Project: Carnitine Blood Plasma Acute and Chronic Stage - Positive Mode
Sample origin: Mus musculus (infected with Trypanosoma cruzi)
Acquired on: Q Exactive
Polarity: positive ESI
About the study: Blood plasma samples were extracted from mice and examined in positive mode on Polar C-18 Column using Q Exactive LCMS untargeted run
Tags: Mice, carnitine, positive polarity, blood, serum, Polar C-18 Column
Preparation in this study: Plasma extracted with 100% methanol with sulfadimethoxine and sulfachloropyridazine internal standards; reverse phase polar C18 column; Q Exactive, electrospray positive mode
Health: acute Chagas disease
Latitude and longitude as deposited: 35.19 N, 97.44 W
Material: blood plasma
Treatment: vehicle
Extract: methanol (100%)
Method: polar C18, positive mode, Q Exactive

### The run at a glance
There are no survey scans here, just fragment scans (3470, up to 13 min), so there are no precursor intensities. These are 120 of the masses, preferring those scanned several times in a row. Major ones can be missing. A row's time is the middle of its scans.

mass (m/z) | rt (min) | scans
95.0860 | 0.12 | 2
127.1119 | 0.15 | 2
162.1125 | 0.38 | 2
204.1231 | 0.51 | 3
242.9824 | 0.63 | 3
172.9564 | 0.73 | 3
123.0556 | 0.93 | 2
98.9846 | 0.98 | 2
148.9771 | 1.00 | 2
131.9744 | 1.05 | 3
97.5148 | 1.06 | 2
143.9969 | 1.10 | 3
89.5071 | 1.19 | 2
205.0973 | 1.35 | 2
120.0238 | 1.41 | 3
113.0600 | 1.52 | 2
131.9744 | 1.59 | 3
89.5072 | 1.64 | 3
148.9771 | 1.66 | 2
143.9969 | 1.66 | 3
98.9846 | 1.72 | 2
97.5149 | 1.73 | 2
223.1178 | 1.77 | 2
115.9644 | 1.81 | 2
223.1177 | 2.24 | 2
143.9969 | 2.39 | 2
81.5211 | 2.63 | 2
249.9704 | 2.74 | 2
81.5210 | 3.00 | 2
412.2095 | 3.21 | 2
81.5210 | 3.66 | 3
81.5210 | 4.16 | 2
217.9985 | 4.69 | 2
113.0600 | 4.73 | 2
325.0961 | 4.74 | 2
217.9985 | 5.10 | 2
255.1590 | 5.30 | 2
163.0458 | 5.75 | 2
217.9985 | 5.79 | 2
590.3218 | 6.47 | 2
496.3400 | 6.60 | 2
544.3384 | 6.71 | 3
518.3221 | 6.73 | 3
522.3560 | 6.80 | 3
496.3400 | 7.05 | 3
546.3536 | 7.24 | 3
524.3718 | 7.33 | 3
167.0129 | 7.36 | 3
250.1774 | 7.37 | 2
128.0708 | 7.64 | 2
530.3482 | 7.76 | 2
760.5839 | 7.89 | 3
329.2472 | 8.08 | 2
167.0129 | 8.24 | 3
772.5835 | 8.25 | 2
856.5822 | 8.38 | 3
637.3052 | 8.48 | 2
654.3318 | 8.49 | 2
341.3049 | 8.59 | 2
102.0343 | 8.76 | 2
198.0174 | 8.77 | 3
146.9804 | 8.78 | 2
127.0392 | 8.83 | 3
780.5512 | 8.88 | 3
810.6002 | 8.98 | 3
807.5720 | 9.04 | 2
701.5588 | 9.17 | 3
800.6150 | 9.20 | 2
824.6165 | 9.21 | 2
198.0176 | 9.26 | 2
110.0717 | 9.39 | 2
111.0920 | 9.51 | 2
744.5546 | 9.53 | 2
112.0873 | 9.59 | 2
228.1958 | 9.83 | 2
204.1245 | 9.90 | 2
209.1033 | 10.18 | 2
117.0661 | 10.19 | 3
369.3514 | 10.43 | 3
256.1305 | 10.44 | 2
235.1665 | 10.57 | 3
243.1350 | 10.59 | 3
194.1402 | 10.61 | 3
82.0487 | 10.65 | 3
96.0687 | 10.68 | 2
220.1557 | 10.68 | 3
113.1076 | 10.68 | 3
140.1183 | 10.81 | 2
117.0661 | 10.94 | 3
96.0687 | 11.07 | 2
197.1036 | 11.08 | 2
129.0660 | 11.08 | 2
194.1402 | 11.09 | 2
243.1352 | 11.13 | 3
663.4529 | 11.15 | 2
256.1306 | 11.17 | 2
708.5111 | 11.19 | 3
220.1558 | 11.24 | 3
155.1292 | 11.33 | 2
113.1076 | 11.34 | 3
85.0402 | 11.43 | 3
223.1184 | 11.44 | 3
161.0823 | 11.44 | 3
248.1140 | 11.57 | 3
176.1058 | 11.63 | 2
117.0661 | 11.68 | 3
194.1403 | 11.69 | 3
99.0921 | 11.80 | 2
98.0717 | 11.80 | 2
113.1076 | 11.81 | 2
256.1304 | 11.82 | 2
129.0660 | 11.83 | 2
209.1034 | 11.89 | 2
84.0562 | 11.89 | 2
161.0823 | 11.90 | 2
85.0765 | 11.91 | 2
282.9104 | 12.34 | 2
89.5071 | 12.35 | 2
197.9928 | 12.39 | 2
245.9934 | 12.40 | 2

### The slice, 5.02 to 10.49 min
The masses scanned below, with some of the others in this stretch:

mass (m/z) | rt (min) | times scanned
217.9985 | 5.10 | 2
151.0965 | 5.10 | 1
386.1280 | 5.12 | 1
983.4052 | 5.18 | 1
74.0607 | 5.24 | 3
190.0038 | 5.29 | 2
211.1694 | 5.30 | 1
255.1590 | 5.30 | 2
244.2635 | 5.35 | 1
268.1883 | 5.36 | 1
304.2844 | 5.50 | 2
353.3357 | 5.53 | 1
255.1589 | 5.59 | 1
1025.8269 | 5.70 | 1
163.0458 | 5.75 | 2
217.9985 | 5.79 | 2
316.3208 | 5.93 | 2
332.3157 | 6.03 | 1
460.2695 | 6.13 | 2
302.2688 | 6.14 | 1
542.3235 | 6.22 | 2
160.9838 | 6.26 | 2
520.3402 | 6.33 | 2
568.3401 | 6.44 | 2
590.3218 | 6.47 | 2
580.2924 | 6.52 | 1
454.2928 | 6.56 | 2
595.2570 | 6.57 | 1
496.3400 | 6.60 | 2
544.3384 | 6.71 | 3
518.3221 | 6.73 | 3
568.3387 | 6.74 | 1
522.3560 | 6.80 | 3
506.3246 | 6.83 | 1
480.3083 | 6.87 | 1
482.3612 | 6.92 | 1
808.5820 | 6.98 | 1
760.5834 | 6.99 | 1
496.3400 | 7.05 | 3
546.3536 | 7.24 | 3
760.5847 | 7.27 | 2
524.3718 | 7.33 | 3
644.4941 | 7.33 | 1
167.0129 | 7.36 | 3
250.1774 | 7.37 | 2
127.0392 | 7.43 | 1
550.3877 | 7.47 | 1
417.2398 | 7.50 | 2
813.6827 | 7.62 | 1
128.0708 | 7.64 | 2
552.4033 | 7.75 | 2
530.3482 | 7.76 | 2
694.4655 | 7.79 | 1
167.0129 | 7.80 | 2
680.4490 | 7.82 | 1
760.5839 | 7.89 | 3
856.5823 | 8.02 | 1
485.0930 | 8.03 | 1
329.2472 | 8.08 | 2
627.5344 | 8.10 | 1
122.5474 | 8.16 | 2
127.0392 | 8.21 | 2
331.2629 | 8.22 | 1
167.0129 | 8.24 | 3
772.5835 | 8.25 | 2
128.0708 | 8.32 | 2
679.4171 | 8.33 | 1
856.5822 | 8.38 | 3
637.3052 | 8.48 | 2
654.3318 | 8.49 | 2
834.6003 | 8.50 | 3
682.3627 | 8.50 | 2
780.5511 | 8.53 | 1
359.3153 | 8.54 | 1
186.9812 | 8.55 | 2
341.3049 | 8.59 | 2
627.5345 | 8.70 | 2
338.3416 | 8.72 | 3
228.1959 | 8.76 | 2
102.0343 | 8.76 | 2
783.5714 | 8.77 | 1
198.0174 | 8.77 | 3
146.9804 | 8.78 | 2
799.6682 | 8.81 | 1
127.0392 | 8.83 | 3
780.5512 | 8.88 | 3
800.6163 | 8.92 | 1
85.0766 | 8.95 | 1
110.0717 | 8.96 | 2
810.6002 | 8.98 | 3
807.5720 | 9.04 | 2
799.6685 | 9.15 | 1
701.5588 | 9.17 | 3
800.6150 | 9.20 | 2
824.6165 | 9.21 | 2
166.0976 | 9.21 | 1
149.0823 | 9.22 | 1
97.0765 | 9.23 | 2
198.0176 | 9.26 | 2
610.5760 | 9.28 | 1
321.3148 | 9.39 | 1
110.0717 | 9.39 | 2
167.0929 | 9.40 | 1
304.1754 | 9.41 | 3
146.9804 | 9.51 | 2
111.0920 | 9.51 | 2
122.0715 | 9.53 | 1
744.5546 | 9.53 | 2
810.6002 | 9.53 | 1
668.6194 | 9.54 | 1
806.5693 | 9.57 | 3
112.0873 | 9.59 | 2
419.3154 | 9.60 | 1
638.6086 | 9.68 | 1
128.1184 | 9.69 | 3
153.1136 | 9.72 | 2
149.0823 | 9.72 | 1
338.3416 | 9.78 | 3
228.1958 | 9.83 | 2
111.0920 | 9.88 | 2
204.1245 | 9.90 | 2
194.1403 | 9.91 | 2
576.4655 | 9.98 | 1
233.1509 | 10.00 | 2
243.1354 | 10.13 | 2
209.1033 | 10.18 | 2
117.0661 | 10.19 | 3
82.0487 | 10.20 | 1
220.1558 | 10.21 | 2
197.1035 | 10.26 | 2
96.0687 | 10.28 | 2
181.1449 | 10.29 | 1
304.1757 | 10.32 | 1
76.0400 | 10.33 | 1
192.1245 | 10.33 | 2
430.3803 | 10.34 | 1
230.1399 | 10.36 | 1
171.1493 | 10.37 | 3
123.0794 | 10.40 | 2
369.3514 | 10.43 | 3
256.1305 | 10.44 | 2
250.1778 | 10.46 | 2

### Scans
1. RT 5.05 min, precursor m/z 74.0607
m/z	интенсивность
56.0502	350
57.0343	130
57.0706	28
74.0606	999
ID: Best ion formula, uncertain: C3H8NO+. Confidence 0.89.
Possible structures for C3H7NO [M+H]+ (probability): 2-aminoprop-2-en-1-ol, C=C(N)CO 15%; N-Methylacetamide, CNC(C)=O 11%; Propanamide, CCC(N)=O 9%; 3-aminoprop-2-en-1-ol, NC=CCO 8%; Aminoacetone, CC(=O)CN 7%; something else 50%
Assigned peaks: 74.0606 = precursor; 57.0343 = C3H5O+ (NH3 lost); 56.0502 = C3H6N+ (H2O lost)

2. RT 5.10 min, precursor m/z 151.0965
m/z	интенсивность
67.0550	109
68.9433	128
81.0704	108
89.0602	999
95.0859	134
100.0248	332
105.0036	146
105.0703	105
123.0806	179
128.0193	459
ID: [M+H]+ of C6H14O4, probably Triethylene glycol, OCCOCCOCCO.

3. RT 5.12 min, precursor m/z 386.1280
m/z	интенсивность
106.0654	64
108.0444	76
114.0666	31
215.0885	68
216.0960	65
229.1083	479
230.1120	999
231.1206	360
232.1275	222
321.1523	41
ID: Ion C18H20N5O3S+, likely [M+H]+ of C18H19N5O3S; structure open. Confidence 0.95. Class: Benzene and substituted derivatives.
Possible structures for C18H19N5O3S [M+H]+ (probability): Nc1ccc(S(=O)(=O)Nc2nc3ccccc3nc2N2CCOCC2)cc1 11%; something else 89%
Assigned peaks: 231.1206 = C15H19S+ (C3HN5O3 lost); 230.1120 = C15H18S+•; 229.1083 = C12H13N4O+ (C6H7NO2S lost); 108.0444 = C6H6NO+; 106.0654 = C7H8N+

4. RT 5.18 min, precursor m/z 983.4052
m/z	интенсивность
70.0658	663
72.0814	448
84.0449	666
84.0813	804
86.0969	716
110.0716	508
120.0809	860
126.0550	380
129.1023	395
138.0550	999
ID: Fragments with one fitting formula: 120.0809 C8H10N+, 110.0716 C5H8N3+, 86.0969 C5H12N+, 84.0813 C5H10N+, 84.0449 C4H6NO+, 72.0814 C4H10N+, 70.0658 C4H8N+. Formula: undetermined. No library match.

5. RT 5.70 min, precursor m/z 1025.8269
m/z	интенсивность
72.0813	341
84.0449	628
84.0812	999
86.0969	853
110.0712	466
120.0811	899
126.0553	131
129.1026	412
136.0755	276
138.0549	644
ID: Fragments with one fitting formula: 129.1026 C6H13N2O+, 126.0553 C6H8NO2+, 120.0811 C8H10N+, 110.0712 C5H8N3+, 86.0969 C5H12N+, 84.0812 C5H10N+, 84.0449 C4H6NO+, 72.0813 C4H10N+. Formula: undetermined. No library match.

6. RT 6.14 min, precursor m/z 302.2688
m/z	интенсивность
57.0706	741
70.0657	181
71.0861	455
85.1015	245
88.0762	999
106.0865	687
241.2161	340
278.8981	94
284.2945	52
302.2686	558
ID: Ion C17H36NO3+, likely [M+H]+ of C17H35NO3; structure open. Confidence 0.96. Class: Fatty Acyls.
Possible structures for C17H35NO3 [M+H]+ (probability): N,N-bis(2-hydroxyethyl)tridecanamide, CCCCCCCCCCCCC(=O)N(CCO)CCO 16%; something else 84%
Assigned peaks: 302.2686 = precursor; 241.2161 = C15H29O2+ (C2H7NO lost); 106.0865 = C4H12NO2+ (C13H24O lost); 88.0762 = C4H10NO+; 85.1015 = C6H13+; 71.0861 = C5H11+; 70.0657 = C4H8N+; 57.0706 = C4H9+

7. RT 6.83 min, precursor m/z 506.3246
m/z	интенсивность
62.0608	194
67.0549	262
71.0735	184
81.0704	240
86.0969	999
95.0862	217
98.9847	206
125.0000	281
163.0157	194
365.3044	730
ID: Best ion formula, uncertain: C25H49NO7P+. Confidence 0.64.
Assigned peaks: 365.3044 = C23H41O3+ (C2H8NO4P lost); 163.0157 = C5H8O4P+; 125.0000 = C2H6O4P+; 98.9847 = H4O4P+; 95.0862 = C7H11+; 86.0969 = C5H12N+; 81.0704 = C6H9+; 67.0549 = C5H7+; 62.0608 = C2H8NO+

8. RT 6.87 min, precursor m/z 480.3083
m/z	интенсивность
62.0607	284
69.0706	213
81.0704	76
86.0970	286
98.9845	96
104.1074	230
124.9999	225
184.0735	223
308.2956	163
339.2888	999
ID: Ion formula C23H47NO7P+; adduct and structure open. Confidence 0.99. Class: Glycerophospholipids.
Assigned peaks: 308.2956 = C20H38NO+ (C3H9O6P lost); 184.0735 = C5H15NO4P+; 124.9999 = C2H6O4P+; 104.1074 = C5H14NO+; 98.9845 = H4O4P+; 86.0970 = C5H12N+; 81.0704 = C6H9+; 69.0706 = C5H9+; 62.0607 = C2H8NO+

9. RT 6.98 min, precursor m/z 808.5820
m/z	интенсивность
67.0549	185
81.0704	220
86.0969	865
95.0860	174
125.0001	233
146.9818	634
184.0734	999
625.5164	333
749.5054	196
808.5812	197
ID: Best ion formula, uncertain: C44H84NNaO8P+. Confidence 0.52. Class: Glycerophospholipids.
Assigned peaks: 808.5812 = precursor; 146.9818 = C2H5NaO4P+; 95.0860 = C7H11+; 86.0969 = C5H12N+; 81.0704 = C6H9+; 67.0549 = C5H7+

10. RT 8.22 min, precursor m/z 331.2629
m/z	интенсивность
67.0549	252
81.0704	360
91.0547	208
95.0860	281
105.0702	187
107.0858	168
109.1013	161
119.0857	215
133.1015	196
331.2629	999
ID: Ion formula C22H35O2+; adduct and structure open. Confidence 1.00.
Assigned peaks: 331.2629 = precursor; 133.1015 = C10H13+ (C12H22O2 lost); 119.0857 = C9H11+; 109.1013 = C8H13+; 107.0858 = C8H11+; 105.0702 = C8H9+; 95.0860 = C7H11+; 91.0547 = C7H7+; 81.0704 = C6H9+; 67.0549 = C5H7+

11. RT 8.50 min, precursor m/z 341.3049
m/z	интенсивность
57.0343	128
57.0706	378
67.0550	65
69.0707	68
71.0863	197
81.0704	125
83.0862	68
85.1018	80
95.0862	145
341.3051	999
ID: Ion formula C21H41O3+; adduct and structure open. Confidence 1.00.
Assigned peaks: 341.3051 = precursor; 95.0862 = C7H11+; 85.1018 = C6H13+; 83.0862 = C6H11+; 81.0704 = C6H9+; 71.0863 = C5H11+; 69.0707 = C5H9+; 67.0550 = C5H7+; 57.0706 = C4H9+; 57.0343 = C3H5O+

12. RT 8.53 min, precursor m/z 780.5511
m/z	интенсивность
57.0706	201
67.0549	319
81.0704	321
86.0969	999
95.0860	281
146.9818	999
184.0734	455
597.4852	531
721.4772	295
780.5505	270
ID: Ion C42H80NNaO8P+, likely [M+Na]+ of C42H80NO8P; structure open. Confidence 0.94. Class: Glycerophospholipids.
Assigned peaks: 780.5505 = precursor; 721.4772 = C39H71NaO8P+ (C3H9N lost); 146.9818 = C2H5NaO4P+; 95.0860 = C7H11+; 86.0969 = C5H12N+; 81.0704 = C6H9+; 67.0549 = C5H7+; 57.0706 = C4H9+

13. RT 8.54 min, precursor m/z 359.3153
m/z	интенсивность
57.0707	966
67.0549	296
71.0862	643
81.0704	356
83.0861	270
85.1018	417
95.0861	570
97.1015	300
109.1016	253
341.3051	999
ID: [M+H]+ of MG 18:0, C21H42O4; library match, given at the level the spectrum supports.
Assigned peaks: 341.3051 = C21H41O3+ (H2O lost); 109.1016 = C8H13+; 97.1015 = C7H13+; 95.0861 = C7H11+; 85.1018 = C6H13+; 83.0861 = C6H11+; 81.0704 = C6H9+; 71.0862 = C5H11+; 67.0549 = C5H7+; 57.0707 = C4H9+

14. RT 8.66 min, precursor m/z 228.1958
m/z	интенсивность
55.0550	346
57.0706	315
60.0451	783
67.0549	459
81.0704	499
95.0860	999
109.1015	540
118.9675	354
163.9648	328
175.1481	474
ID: Ion formula C13H26NO2+; adduct and structure open. Confidence 0.96.
Assigned peaks: 175.1481 = C13H19+ (2 H2O + NH3 lost); 109.1015 = C8H13+ (C5H13NO2 lost); 95.0860 = C7H11+ (C6H15NO2 lost); 81.0704 = C6H9+ (C7H17NO2 lost); 67.0549 = C5H7+ (C8H19NO2 lost); 60.0451 = C2H6NO+ (C11H20O lost); 57.0706 = C4H9+ (C9H17NO2 lost); 55.0550 = C4H7+ (C9H19NO2 lost)

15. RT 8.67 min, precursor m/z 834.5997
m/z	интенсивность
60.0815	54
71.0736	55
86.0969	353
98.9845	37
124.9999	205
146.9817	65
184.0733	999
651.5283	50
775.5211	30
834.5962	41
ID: [M+H]+ of PC 40:6, C48H84NO8P. Confidence 0.99.
Assigned peaks: 834.5962 = precursor; 184.0733 = C5H15NO4P+; 124.9999 = C2H6O4P+; 86.0969 = C5H12N+; 60.0815 = C3H10N+

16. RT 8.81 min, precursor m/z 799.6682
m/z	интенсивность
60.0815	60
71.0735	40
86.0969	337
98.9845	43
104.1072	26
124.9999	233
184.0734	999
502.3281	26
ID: Lipid: SM 41:2;O2 (C46H91N2O6P, [M+H]+).
Assigned peaks: 184.0734 = C5H15NO4P+; 124.9999 = C2H6O4P+; 98.9845 = H4O4P+; 86.0969 = C5H12N+; 60.0815 = C3H10N+

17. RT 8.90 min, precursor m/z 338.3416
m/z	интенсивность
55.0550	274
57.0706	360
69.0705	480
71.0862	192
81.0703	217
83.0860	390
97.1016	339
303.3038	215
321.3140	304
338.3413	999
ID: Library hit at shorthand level: FA 22:1 amide | C22H43NO | [M+H]+.
Assigned peaks: 338.3413 = precursor; 97.1016 = C7H13+; 83.0860 = C6H11+; 81.0703 = C6H9+; 71.0862 = C5H11+; 69.0705 = C5H9+; 57.0706 = C4H9+; 55.0550 = C4H7+

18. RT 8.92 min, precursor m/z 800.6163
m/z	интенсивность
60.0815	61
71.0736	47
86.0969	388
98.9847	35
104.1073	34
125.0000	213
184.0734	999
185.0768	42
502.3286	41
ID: Ion formula C45H87NO8P+; adduct and structure open. Confidence 1.00. Class: Glycerophospholipids.
Assigned peaks: 502.3286 = C26H49NO6P+; 184.0734 = C5H15NO4P+; 125.0000 = C2H6O4P+; 86.0969 = C5H12N+; 60.0815 = C3H10N+

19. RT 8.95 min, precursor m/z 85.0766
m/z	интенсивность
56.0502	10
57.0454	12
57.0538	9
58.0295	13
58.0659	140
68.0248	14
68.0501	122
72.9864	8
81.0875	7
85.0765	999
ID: Ion formula C4H9N2+; adduct and structure open. Confidence 1.00.
Possible structures for C4H8N2 [M+H]+ (probability): 4-aminobutanenitrile, N#CCCCN 11%; 2-methylpropane-1,3-diimine, CC(C=N)C=N 4%; something else 85%
Assigned peaks: 85.0765 = precursor; 68.0501 = C4H6N+ (NH3 lost); 58.0659 = C3H8N+ (HCN lost); 57.0454 = C2H5N2+ (C2H4 lost); 56.0502 = C3H6N+ (CH3N lost)

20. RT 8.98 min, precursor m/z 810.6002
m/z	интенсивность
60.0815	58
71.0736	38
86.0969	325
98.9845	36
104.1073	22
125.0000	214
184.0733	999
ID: [M+H]+ of PC 38:4, C46H84NO8P (rule-based lipid annotation). Only the total of carbons and double bonds is known.
Assigned peaks: 184.0733 = C5H15NO4P+; 125.0000 = C2H6O4P+; 86.0969 = C5H12N+; 60.0815 = C3H10N+

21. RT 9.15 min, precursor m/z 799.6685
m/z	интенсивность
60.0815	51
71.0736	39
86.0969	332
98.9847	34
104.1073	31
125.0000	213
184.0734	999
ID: [M+H]+ of SM 41:2;O2, C46H91N2O6P (rule-based lipid annotation).
Assigned peaks: 184.0734 = C5H15NO4P+; 125.0000 = C2H6O4P+; 86.0969 = C5H12N+; 60.0815 = C3H10N+

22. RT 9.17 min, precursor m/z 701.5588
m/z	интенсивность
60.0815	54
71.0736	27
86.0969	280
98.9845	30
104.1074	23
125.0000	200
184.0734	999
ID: SM 34:2;O2, C39H77N2O6P, [M+H]+; sphingomyelin by its class-specific fragments.
Assigned peaks: 184.0734 = C5H15NO4P+; 125.0000 = C2H6O4P+; 86.0969 = C5H12N+; 60.0815 = C3H10N+

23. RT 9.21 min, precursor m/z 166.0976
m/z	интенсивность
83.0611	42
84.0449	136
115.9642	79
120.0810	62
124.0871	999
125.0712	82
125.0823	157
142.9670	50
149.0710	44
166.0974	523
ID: Ion C8H12N3O+, likely [M+H]+ of C8H11N3O; structure open. Confidence 0.86.
Possible structures for C8H11N3O [M+H]+ (probability): N-(2,5-dimethylpyrimidin-4-yl)acetamide, CC(=O)Nc1nc(C)ncc1C (in silico) 9%; CC(=O)Nc1cnc(C)nc1C (in silico) 4%; CC(=O)Nc1nc(C)cnc1C (in silico) 4%; something else 83%
Assigned peaks: 166.0974 = precursor; 149.0710 = C8H9N2O+ (NH3 lost); 125.0712 = C6H9N2O+ (C2H3N lost); 124.0871 = C6H10N3+ (C2H2O lost); 84.0449 = C4H6NO+ (C4H6N2 lost); 83.0611 = C4H7N2+ (C4H5NO lost)

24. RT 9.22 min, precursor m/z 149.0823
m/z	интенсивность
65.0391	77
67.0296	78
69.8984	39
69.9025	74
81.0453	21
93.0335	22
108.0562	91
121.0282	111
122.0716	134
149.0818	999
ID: Ion formula C7H9N4+; adduct and structure open. Confidence 1.00.
Assigned peaks: 149.0818 = precursor; 122.0716 = C6H8N3+ (HCN lost); 108.0562 = C5H6N3+ (C2H3N lost); 81.0453 = C4H5N2+ (C3H4N2 lost); 67.0296 = C3H3N2+ (C4H6N2 lost); 65.0391 = C5H5+ (C2H4N4 lost)

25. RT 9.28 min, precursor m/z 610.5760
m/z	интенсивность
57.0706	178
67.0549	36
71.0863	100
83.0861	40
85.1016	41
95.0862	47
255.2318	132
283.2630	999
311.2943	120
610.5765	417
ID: Ion formula C38H76NO4+; adduct and structure open. Confidence 1.00.
Assigned peaks: 610.5765 = precursor; 311.2943 = C20H39O2+; 283.2630 = C18H35O2+; 255.2318 = C16H31O2+; 95.0862 = C7H11+; 85.1016 = C6H13+; 83.0861 = C6H11+; 71.0863 = C5H11+; 57.0706 = C4H9+

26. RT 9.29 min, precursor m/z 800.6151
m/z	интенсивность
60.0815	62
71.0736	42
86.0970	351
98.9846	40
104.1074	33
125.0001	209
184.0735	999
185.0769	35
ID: Ion formula C45H87NO8P+; adduct and structure open. Confidence 1.00. Class: Glycerophospholipids.
Assigned peaks: 184.0735 = C5H15NO4P+; 125.0001 = C2H6O4P+; 86.0970 = C5H12N+; 60.0815 = C3H10N+

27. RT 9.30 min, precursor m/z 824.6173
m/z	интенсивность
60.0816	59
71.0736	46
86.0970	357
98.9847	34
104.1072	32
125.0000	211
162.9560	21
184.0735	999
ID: Ion formula C47H87NO8P+; adduct and structure open. Confidence 0.99. Class: Glycerophospholipids.
Assigned peaks: 184.0735 = C5H15NO4P+; 125.0000 = C2H6O4P+; 86.0970 = C5H12N+; 60.0816 = C3H10N+

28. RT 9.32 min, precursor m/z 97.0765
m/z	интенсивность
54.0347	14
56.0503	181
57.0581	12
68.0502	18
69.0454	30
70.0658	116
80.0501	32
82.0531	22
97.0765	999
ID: Ion formula C5H9N2+; adduct and structure open. Confidence 1.00.
Assigned peaks: 97.0765 = precursor; 80.0501 = C5H6N+ (NH3 lost); 70.0658 = C4H8N+ (HCN lost); 69.0454 = C3H5N2+ (C2H4 lost); 68.0502 = C4H6N+ (CH3N lost); 56.0503 = C3H6N+ (C2H3N lost); 54.0347 = C3H4N+ (C2H5N lost)

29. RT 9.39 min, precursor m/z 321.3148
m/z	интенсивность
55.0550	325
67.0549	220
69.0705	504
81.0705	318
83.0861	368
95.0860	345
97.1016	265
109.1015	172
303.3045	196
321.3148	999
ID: Ion formula C22H41O+; adduct and structure open. Confidence 1.00.
Assigned peaks: 321.3148 = precursor; 303.3045 = C22H39+ (H2O lost); 109.1015 = C8H13+; 97.1016 = C7H13+; 95.0860 = C7H11+; 83.0861 = C6H11+; 81.0705 = C6H9+; 69.0705 = C5H9+; 67.0549 = C5H7+; 55.0550 = C4H7+

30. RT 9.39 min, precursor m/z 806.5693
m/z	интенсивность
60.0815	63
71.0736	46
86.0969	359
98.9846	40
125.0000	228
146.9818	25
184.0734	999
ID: [M+H]+ of PC 38:6, C46H80NO8P. Confidence 0.99.
Assigned peaks: 184.0734 = C5H15NO4P+; 125.0000 = C2H6O4P+; 98.9846 = H4O4P+; 86.0969 = C5H12N+; 60.0815 = C3H10N+

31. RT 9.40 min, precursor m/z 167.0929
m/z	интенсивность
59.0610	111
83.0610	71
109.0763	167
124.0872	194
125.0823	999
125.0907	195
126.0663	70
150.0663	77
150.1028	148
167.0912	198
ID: Best ion formula, uncertain: C7H11N4O+. Confidence 0.85.
Assigned peaks: 150.0663 = C7H8N3O+ (NH3 lost); 126.0663 = C5H8N3O+ (C2H3N lost); 125.0823 = C5H9N4+ (C2H2O lost); 124.0872 = C6H10N3+ (HNCO lost); 109.0763 = C6H9N2+ (CH2N2O lost); 83.0610 = C4H7N2+ (C3H4N2O lost); 59.0610 = C2H7N2+ (C5H4N2O lost)

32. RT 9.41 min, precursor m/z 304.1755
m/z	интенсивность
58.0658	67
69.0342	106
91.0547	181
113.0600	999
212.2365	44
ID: Ion formula C14H26NO6+; adduct and structure open. Confidence 1.00.
Assigned peaks: 113.0600 = C6H9O2+ (C8H17NO4 lost); 91.0547 = C7H7+; 69.0342 = C4H5O+

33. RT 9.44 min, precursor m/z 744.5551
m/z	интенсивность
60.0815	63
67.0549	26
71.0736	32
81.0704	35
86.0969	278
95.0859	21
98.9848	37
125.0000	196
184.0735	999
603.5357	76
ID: Ion formula C41H79NO8P+; adduct and structure open. Confidence 0.99. Class: Glycerophospholipids.
Assigned peaks: 603.5357 = C39H71O4+ (C2H8NO4P lost); 184.0735 = C5H15NO4P+; 125.0000 = C2H6O4P+; 86.0969 = C5H12N+; 60.0815 = C3H10N+

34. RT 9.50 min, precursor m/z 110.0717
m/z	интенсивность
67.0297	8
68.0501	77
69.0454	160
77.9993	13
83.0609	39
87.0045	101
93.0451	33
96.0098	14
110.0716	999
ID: Ion formula C5H8N3+; adduct and structure open. Confidence 1.00.
Assigned peaks: 110.0716 = precursor; 93.0451 = C5H5N2+ (NH3 lost); 83.0609 = C4H7N2+ (HCN lost); 69.0454 = C3H5N2+ (C2H3N lost); 68.0501 = C4H6N+ (CH2N2 lost); 67.0297 = C3H3N2+ (C2H5N lost)

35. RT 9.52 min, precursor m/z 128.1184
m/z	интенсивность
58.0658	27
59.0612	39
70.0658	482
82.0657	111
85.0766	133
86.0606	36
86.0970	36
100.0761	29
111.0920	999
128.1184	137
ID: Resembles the [M+H]+ spectrum of 1-Methylhistamine (Cn1cnc(CCN)c1, m/z 126.1026); the precursor differs by +H2. That gives C6H13N3 ([M+H]+). The link is tentative.
Assigned peaks: 128.1184 = precursor; 111.0920 = C6H11N2+ (NH3 lost); 82.0657 = C5H8N+ (CH6N2 lost); 70.0658 = C4H8N+ (C2H6N2 lost); 58.0658 = C3H8N+ (C3H6N2 lost)

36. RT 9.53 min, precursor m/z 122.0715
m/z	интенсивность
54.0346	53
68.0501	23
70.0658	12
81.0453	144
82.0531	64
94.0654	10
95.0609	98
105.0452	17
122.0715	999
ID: Ion formula C6H8N3+; adduct and structure open. Confidence 1.00.
Assigned peaks: 122.0715 = precursor; 105.0452 = C6H5N2+ (NH3 lost); 95.0609 = C5H7N2+ (HCN lost); 81.0453 = C4H5N2+ (C2H3N lost); 68.0501 = C4H6N+ (C2H2N2 lost); 54.0346 = C3H4N+ (C3H4N2 lost)

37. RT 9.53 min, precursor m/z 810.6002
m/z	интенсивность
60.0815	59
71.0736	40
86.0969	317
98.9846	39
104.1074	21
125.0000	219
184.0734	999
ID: PC 38:4, C46H84NO8P, [M+H]+; phosphatidylcholine by its class-specific fragments.
Assigned peaks: 184.0734 = C5H15NO4P+; 125.0000 = C2H6O4P+; 86.0969 = C5H12N+; 60.0815 = C3H10N+

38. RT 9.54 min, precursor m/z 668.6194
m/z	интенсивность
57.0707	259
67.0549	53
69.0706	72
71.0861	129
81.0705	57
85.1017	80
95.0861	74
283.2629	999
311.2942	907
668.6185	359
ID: Best ion formula, uncertain: C41H82NO5+.
Assigned peaks: 668.6185 = precursor; 311.2942 = C20H39O2+; 283.2629 = C18H35O2+; 95.0861 = C7H11+; 85.1017 = C6H13+; 81.0705 = C6H9+; 71.0861 = C5H11+; 69.0706 = C5H9+; 67.0549 = C5H7+; 57.0707 = C4H9+

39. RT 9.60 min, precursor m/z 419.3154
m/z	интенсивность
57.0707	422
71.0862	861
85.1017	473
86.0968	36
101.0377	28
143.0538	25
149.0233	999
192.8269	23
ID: Precursor ion composition C26H43O4+; no structure assigned.
Assigned peaks: 149.0233 = C8H5O3+; 85.1017 = C6H13+; 71.0862 = C5H11+; 57.0707 = C4H9+

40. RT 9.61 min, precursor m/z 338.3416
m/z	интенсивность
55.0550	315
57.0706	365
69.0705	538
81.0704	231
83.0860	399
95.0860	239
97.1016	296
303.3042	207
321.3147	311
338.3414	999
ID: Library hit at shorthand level: FA 22:1 amide | C22H43NO | [M+H]+. The chain is known only by its carbons and double bonds. Compound class: fatty acid amide.
Assigned peaks: 338.3414 = precursor; 321.3147 = C22H41O+ (NH3 lost); 303.3042 = C22H39+ (H2O + NH3 lost); 97.1016 = C7H13+; 95.0860 = C7H11+; 83.0860 = C6H11+; 81.0704 = C6H9+; 69.0705 = C5H9+; 57.0706 = C4H9+; 55.0550 = C4H7+

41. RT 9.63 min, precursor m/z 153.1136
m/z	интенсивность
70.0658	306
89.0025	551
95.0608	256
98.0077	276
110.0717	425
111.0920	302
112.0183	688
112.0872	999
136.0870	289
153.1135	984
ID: Ion formula C7H13N4+; adduct and structure open. Confidence 0.97.
Assigned peaks: 153.1135 = precursor; 136.0870 = C7H10N3+ (NH3 lost); 112.0872 = C5H10N3+ (C2H3N lost); 111.0920 = C6H11N2+ (CH2N2 lost); 110.0717 = C5H8N3+ (C2H5N lost); 95.0608 = C5H7N2+ (C2H6N2 lost); 70.0658 = C4H8N+ (C3H5N3 lost)

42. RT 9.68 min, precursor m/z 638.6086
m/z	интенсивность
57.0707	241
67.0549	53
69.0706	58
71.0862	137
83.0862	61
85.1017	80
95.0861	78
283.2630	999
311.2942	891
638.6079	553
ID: Ion formula C40H80NO4+; adduct and structure open. Confidence 0.95.
Assigned peaks: 638.6079 = precursor; 311.2942 = C20H39O2+; 283.2630 = C18H35O2+; 95.0861 = C7H11+; 85.1017 = C6H13+; 83.0862 = C6H11+; 71.0862 = C5H11+; 69.0706 = C5H9+; 67.0549 = C5H7+; 57.0707 = C4H9+

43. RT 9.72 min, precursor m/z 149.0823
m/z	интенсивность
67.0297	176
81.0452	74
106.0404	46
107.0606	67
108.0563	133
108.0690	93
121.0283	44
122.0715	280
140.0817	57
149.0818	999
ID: Ion formula C7H9N4+; adduct and structure open. Confidence 1.00.
Assigned peaks: 149.0818 = precursor; 122.0715 = C6H8N3+ (HCN lost); 108.0690 = C6H8N2+•; 108.0563 = C5H6N3+ (C2H3N lost); 107.0606 = C6H7N2+ (CH2N2 lost); 106.0404 = C5H4N3+ (C2H5N lost); 81.0452 = C4H5N2+ (C3H4N2 lost); 67.0297 = C3H3N2+ (C4H6N2 lost)

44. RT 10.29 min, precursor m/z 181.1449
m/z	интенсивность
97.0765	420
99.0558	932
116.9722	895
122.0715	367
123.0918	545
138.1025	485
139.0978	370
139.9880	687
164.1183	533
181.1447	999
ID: Best ion formula, uncertain: C9H17N4+. Confidence 0.68.
Assigned peaks: 181.1447 = precursor; 164.1183 = C9H14N3+ (NH3 lost); 139.0978 = C6H11N4+ (C3H6 lost); 138.1025 = C7H12N3+ (C2H5N lost); 123.0918 = C7H11N2+ (C2H6N2 lost); 122.0715 = C6H8N3+ (C3H9N lost); 97.0765 = C5H9N2+ (C4H8N2 lost)

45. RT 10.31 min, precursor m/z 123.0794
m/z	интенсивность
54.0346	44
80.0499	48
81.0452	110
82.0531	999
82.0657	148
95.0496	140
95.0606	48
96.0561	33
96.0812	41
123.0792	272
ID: Fragments with one fitting formula: 95.0496 C6H7O+, 82.0657 C5H8N+, 81.0452 C4H5N2+. Formula: undetermined. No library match.

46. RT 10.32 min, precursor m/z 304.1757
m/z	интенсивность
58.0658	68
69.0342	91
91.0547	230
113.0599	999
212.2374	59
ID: [M+NH4]+ of C14H22O6, probably C=C(C)C(=O)OCCOCCOCCOC(=O)C(=C)C. Confidence 0.75. Class: Carboxylic acids and derivatives.
Possible structures for C14H22O6 [M+NH4]+ (probability): C=C(C)C(=O)OCCOCCOCCOC(=O)C(=C)C 75%; something else 25%
Assigned peaks: 113.0599 = C6H9O2+ from *CCOC(=O)C(=C)C; 91.0547 = C7H7+; 69.0342 = C4H5O+ from *C(=O)C(=C)C

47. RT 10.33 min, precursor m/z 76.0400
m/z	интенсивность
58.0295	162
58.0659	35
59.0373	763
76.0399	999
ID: Best ion formula, uncertain: C2H6NO2+. Confidence 0.67.
Possible structures for C2H5NO2 [M+H]+ (probability): N,N-dihydroxyethenamine, C=CN(O)O 11%; Glycine, NCC(=O)O 8%; Nitroethane, CC[N+](=O)[O-] 6%; 2-hydroxyacetamide, NC(=O)CO 5%; Acetohydroxamic acid, CC(=O)NO 4%; something else 66%
Assigned peaks: 76.0399 = precursor; 58.0295 = C2H4NO+ (H2O lost)

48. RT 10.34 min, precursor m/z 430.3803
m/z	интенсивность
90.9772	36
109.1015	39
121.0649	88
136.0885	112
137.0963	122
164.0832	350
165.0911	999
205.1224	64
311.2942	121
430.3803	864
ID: Formula: undetermined. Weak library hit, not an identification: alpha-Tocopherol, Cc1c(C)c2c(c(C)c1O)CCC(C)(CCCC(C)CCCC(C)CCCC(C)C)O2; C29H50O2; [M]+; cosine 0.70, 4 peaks.

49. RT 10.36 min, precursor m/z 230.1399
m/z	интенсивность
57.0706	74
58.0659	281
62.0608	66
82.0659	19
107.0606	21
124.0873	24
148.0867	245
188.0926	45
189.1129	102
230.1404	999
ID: Ion formula C12H16N5+; adduct and structure open. A better scan would help confirm this. Confidence 0.98.
Assigned peaks: 230.1404 = precursor; 148.0867 = C8H10N3+ (C4H6N2 lost); 124.0873 = C6H10N3+ (C6H6N2 lost); 107.0606 = C6H7N2+ (C6H9N3 lost); 82.0659 = C5H8N+ (C7H8N4 lost); 58.0659 = C3H8N+ (C9H8N4 lost); 57.0706 = C4H9+ (C8H7N5 lost)

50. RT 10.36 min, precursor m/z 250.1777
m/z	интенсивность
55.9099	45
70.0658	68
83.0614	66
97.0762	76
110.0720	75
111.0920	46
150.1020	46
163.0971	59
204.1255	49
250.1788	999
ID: Best ion formula, uncertain: C11H20N7+. Confidence 0.50.
Possible structures for C11H19N7 [M+H]+ (probability): CCCNCc1cn(Cc2ncnn2CC)nn1 14%; CCCNC(Cc1nnn(C)n1)c1cncn1C 5%; CCCc1nn(C)c(NCCn2ccnn2)c1N 3%; something else 78%
Assigned peaks: 250.1788 = precursor; 204.1255 = C10H14N5+ (CH6N2 lost); 111.0920 = C6H11N2+ (C5H9N5 lost); 110.0720 = C5H8N3+ (C6H12N4 lost); 97.0762 = C5H9N2+ (C6H11N5 lost); 83.0614 = C4H7N2+ (C7H13N5 lost); 70.0658 = C4H8N+ (C7H12N6 lost)

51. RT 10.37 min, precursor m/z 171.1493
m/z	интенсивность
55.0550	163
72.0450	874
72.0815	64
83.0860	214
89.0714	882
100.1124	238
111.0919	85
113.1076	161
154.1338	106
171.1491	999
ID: Ion C9H19N2O+, likely [M+H]+ of C9H18N2O; structure open. Confidence 0.88.
Possible structures for C9H18N2O [M+H]+ (probability): 3-Cyclohexyl-1,1-dimethylurea, CN(C)C(=O)NC1CCCCC1 27%; something else 73%
Assigned peaks: 171.1491 = precursor; 113.1076 = C6H13N2+ (C3H6O lost); 111.0919 = C6H11N2+ (C3H8O lost); 100.1124 = C6H14N+ (C3H5NO lost); 89.0714 = C3H9N2O+ (C6H10 lost); 83.0860 = C6H11+ (C3H8N2O lost); 72.0815 = C4H10N+ (C5H9NO lost); 72.0450 = C3H6NO+ (C6H13N lost); 55.0550 = C4H7+ (C5H12N2O lost)

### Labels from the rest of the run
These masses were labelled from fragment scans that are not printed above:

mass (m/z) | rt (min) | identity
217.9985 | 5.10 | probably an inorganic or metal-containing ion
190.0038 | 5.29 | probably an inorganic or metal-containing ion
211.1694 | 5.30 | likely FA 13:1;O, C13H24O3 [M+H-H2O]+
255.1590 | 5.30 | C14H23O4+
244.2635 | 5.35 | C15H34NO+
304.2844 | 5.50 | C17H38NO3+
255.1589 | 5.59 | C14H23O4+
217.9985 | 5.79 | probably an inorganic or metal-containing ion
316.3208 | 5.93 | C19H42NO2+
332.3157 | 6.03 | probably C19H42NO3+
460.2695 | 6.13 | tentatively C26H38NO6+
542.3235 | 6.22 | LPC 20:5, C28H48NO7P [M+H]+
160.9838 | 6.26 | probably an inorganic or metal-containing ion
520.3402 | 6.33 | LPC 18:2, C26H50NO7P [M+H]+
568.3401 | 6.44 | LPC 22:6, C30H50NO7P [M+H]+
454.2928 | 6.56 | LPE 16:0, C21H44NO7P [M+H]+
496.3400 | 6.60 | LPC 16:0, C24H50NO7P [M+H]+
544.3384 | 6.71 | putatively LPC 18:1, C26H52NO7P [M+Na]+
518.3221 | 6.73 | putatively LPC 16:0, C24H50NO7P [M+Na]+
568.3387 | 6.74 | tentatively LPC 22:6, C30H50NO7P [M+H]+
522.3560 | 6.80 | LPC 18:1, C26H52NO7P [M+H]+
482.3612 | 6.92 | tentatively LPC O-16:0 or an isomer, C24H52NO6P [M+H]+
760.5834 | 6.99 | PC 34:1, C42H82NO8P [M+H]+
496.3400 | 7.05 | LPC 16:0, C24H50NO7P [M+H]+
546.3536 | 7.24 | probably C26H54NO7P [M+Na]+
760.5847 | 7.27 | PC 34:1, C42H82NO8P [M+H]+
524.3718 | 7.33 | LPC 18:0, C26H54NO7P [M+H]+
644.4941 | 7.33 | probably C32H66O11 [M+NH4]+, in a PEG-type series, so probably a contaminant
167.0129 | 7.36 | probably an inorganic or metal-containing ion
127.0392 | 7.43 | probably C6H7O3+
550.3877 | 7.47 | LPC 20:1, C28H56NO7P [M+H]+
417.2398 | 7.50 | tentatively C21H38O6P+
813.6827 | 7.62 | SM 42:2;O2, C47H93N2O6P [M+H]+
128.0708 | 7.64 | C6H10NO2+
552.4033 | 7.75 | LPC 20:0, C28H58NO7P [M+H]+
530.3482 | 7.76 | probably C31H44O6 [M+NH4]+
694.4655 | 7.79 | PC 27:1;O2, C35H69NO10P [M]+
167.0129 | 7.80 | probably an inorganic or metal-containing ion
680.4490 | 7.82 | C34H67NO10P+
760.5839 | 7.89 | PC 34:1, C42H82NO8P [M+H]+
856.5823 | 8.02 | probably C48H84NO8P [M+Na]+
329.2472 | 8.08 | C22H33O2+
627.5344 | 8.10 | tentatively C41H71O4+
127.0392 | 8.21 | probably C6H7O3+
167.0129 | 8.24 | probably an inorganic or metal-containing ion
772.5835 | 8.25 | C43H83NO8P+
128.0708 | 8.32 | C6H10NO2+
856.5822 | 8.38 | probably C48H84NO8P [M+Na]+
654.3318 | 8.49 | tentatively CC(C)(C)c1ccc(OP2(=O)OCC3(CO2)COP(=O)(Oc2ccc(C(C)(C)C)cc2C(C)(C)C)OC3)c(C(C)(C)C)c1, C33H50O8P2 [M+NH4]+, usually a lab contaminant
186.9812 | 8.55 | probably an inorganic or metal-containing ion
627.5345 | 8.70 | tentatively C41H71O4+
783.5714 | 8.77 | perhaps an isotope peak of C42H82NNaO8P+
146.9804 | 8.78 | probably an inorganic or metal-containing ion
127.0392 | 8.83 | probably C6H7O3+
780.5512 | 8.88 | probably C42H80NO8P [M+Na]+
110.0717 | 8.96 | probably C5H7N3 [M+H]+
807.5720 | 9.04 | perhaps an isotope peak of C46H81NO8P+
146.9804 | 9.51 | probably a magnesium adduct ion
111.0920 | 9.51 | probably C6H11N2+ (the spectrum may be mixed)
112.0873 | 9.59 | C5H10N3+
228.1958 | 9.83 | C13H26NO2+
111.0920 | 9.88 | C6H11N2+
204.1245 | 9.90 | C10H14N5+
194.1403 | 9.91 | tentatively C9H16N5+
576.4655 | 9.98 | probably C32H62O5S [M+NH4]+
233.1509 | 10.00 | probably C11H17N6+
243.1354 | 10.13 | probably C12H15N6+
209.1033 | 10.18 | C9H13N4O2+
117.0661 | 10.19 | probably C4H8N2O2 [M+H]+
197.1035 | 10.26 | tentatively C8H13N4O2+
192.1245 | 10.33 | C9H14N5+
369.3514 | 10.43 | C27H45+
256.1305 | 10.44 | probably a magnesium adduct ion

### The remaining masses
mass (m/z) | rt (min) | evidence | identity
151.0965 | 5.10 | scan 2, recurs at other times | likely Triethylene glycol, C6H14O4 [M+H]+, usually a lab contaminant (perhaps background, or a peak's tail)
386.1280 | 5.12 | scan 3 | probably C18H19N5O3S [M+H]+
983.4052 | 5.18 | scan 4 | no label
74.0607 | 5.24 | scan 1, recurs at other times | tentatively C3H8NO+ (perhaps background, or a peak's tail)
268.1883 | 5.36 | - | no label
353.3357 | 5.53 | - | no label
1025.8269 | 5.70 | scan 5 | no label
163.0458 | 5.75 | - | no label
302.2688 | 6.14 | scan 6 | probably C17H35NO3 [M+H]+
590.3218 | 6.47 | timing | probably [M+Na]+ of the molecule that gives 568.3401 (LPC 22:6)
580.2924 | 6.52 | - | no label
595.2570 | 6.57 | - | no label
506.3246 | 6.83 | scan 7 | tentatively C25H49NO7P+
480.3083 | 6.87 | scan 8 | C23H47NO7P+
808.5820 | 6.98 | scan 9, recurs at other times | tentatively C44H84NNaO8P+ (perhaps background, or a peak's tail)
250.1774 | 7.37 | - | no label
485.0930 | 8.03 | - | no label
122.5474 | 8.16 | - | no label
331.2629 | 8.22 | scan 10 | C22H35O2+
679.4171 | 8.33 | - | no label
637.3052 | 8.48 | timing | probably [M+H]+ of the molecule that gives 654.3318 (C33H50O8P2), usually a lab contaminant
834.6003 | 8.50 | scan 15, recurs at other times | PC 40:6, C48H84NO8P [M+H]+ (perhaps background, or a peak's tail)
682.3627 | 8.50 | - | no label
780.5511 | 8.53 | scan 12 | probably C42H80NO8P [M+Na]+
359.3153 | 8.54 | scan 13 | putatively MG 18:0, C21H42O4 [M+H]+
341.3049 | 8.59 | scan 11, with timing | probably [M+H-H2O]+ of the molecule that gives 359.3153 (putatively MG 18:0)
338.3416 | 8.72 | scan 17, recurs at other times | putatively FA 22:1 amide, C22H43NO [M+H]+, usually a lab contaminant (perhaps background, or a peak's tail)
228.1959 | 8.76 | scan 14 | C13H26NO2+
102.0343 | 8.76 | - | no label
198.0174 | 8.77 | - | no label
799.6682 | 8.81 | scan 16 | SM 41:2;O2, C46H91N2O6P [M+H]+
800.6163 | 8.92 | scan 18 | C45H87NO8P+
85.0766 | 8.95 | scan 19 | C4H9N2+
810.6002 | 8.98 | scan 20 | PC 38:4, C46H84NO8P [M+H]+
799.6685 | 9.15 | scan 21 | SM 41:2;O2, C46H91N2O6P [M+H]+
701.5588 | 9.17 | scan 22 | SM 34:2;O2, C39H77N2O6P [M+H]+
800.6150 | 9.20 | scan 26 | C45H87NO8P+
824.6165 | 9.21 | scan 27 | C47H87NO8P+
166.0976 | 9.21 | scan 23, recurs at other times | probably C8H11N3O [M+H]+ (perhaps background, or a peak's tail)
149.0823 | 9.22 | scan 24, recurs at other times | C7H9N4+ (perhaps background, or a peak's tail)
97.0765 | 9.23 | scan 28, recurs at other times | C5H9N2+ (perhaps background, or a peak's tail)
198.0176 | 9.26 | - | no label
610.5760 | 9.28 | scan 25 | C38H76NO4+
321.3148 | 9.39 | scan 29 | C22H41O+
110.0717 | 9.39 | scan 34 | C5H8N3+
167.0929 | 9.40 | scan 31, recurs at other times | tentatively C7H11N4O+ (perhaps background, or a peak's tail)
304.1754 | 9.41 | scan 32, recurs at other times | C14H26NO6+ (perhaps background, or a peak's tail)
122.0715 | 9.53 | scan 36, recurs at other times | C6H8N3+ (perhaps background, or a peak's tail)
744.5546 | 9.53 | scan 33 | C41H79NO8P+
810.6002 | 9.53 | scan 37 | PC 38:4, C46H84NO8P [M+H]+
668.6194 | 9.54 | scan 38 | tentatively C41H82NO5+
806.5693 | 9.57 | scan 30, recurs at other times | PC 38:6, C46H80NO8P [M+H]+ (perhaps background, or a peak's tail)
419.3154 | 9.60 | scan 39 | C26H43O4+
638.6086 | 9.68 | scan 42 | C40H80NO4+
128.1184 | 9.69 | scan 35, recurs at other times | probably C6H13N3 [M+H]+ (perhaps background, or a peak's tail)
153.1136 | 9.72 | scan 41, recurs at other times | C7H13N4+ (perhaps background, or a peak's tail)
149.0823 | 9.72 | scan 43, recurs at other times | C7H9N4+ (perhaps background, or a peak's tail)
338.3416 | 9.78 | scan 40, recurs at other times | putatively FA 22:1 amide, C22H43NO [M+H]+, usually a lab contaminant (perhaps background, or a peak's tail)
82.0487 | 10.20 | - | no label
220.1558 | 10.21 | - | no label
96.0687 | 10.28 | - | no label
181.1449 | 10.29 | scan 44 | tentatively C9H17N4+
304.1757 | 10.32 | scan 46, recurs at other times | likely C=C(C)C(=O)OCCOCCOCCOC(=O)C(=C)C, C14H22O6 [M+NH4]+, usually a lab contaminant (perhaps background, or a peak's tail)
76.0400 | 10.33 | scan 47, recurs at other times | tentatively C2H6NO2+ (perhaps background, or a peak's tail)
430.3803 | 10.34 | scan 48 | no label
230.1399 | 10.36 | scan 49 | probably C12H16N5+
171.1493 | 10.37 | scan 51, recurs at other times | probably C9H18N2O [M+H]+ (perhaps background, or a peak's tail)
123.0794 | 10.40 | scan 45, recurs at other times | no label (perhaps background, or a peak's tail)
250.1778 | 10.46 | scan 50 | tentatively C11H20N7+

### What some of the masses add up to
- At 6.44 min, 2 masses probably come from one molecule, LPC 22:6 (C30H50NO7P): 568.3401 [M+H]+ and 590.3218 [M+Na]+.
- At 8.49 min, 2 masses probably come from one molecule, tentatively CC(C)(C)c1ccc(OP2(=O)OCC3(CO2)COP(=O)(Oc2ccc(C(C)(C)C)cc2C(C)(C)C)OC3)c(C(C)(C)C)c1 (C33H50O8P2), usually a lab contaminant: 654.3318 [M+NH4]+ and 637.3052 [M+H]+.
- At 8.54 min, 2 masses probably come from one molecule, putatively MG 18:0 (C21H42O4): 359.3153 [M+H]+ and 341.3049 [M+H-H2O]+.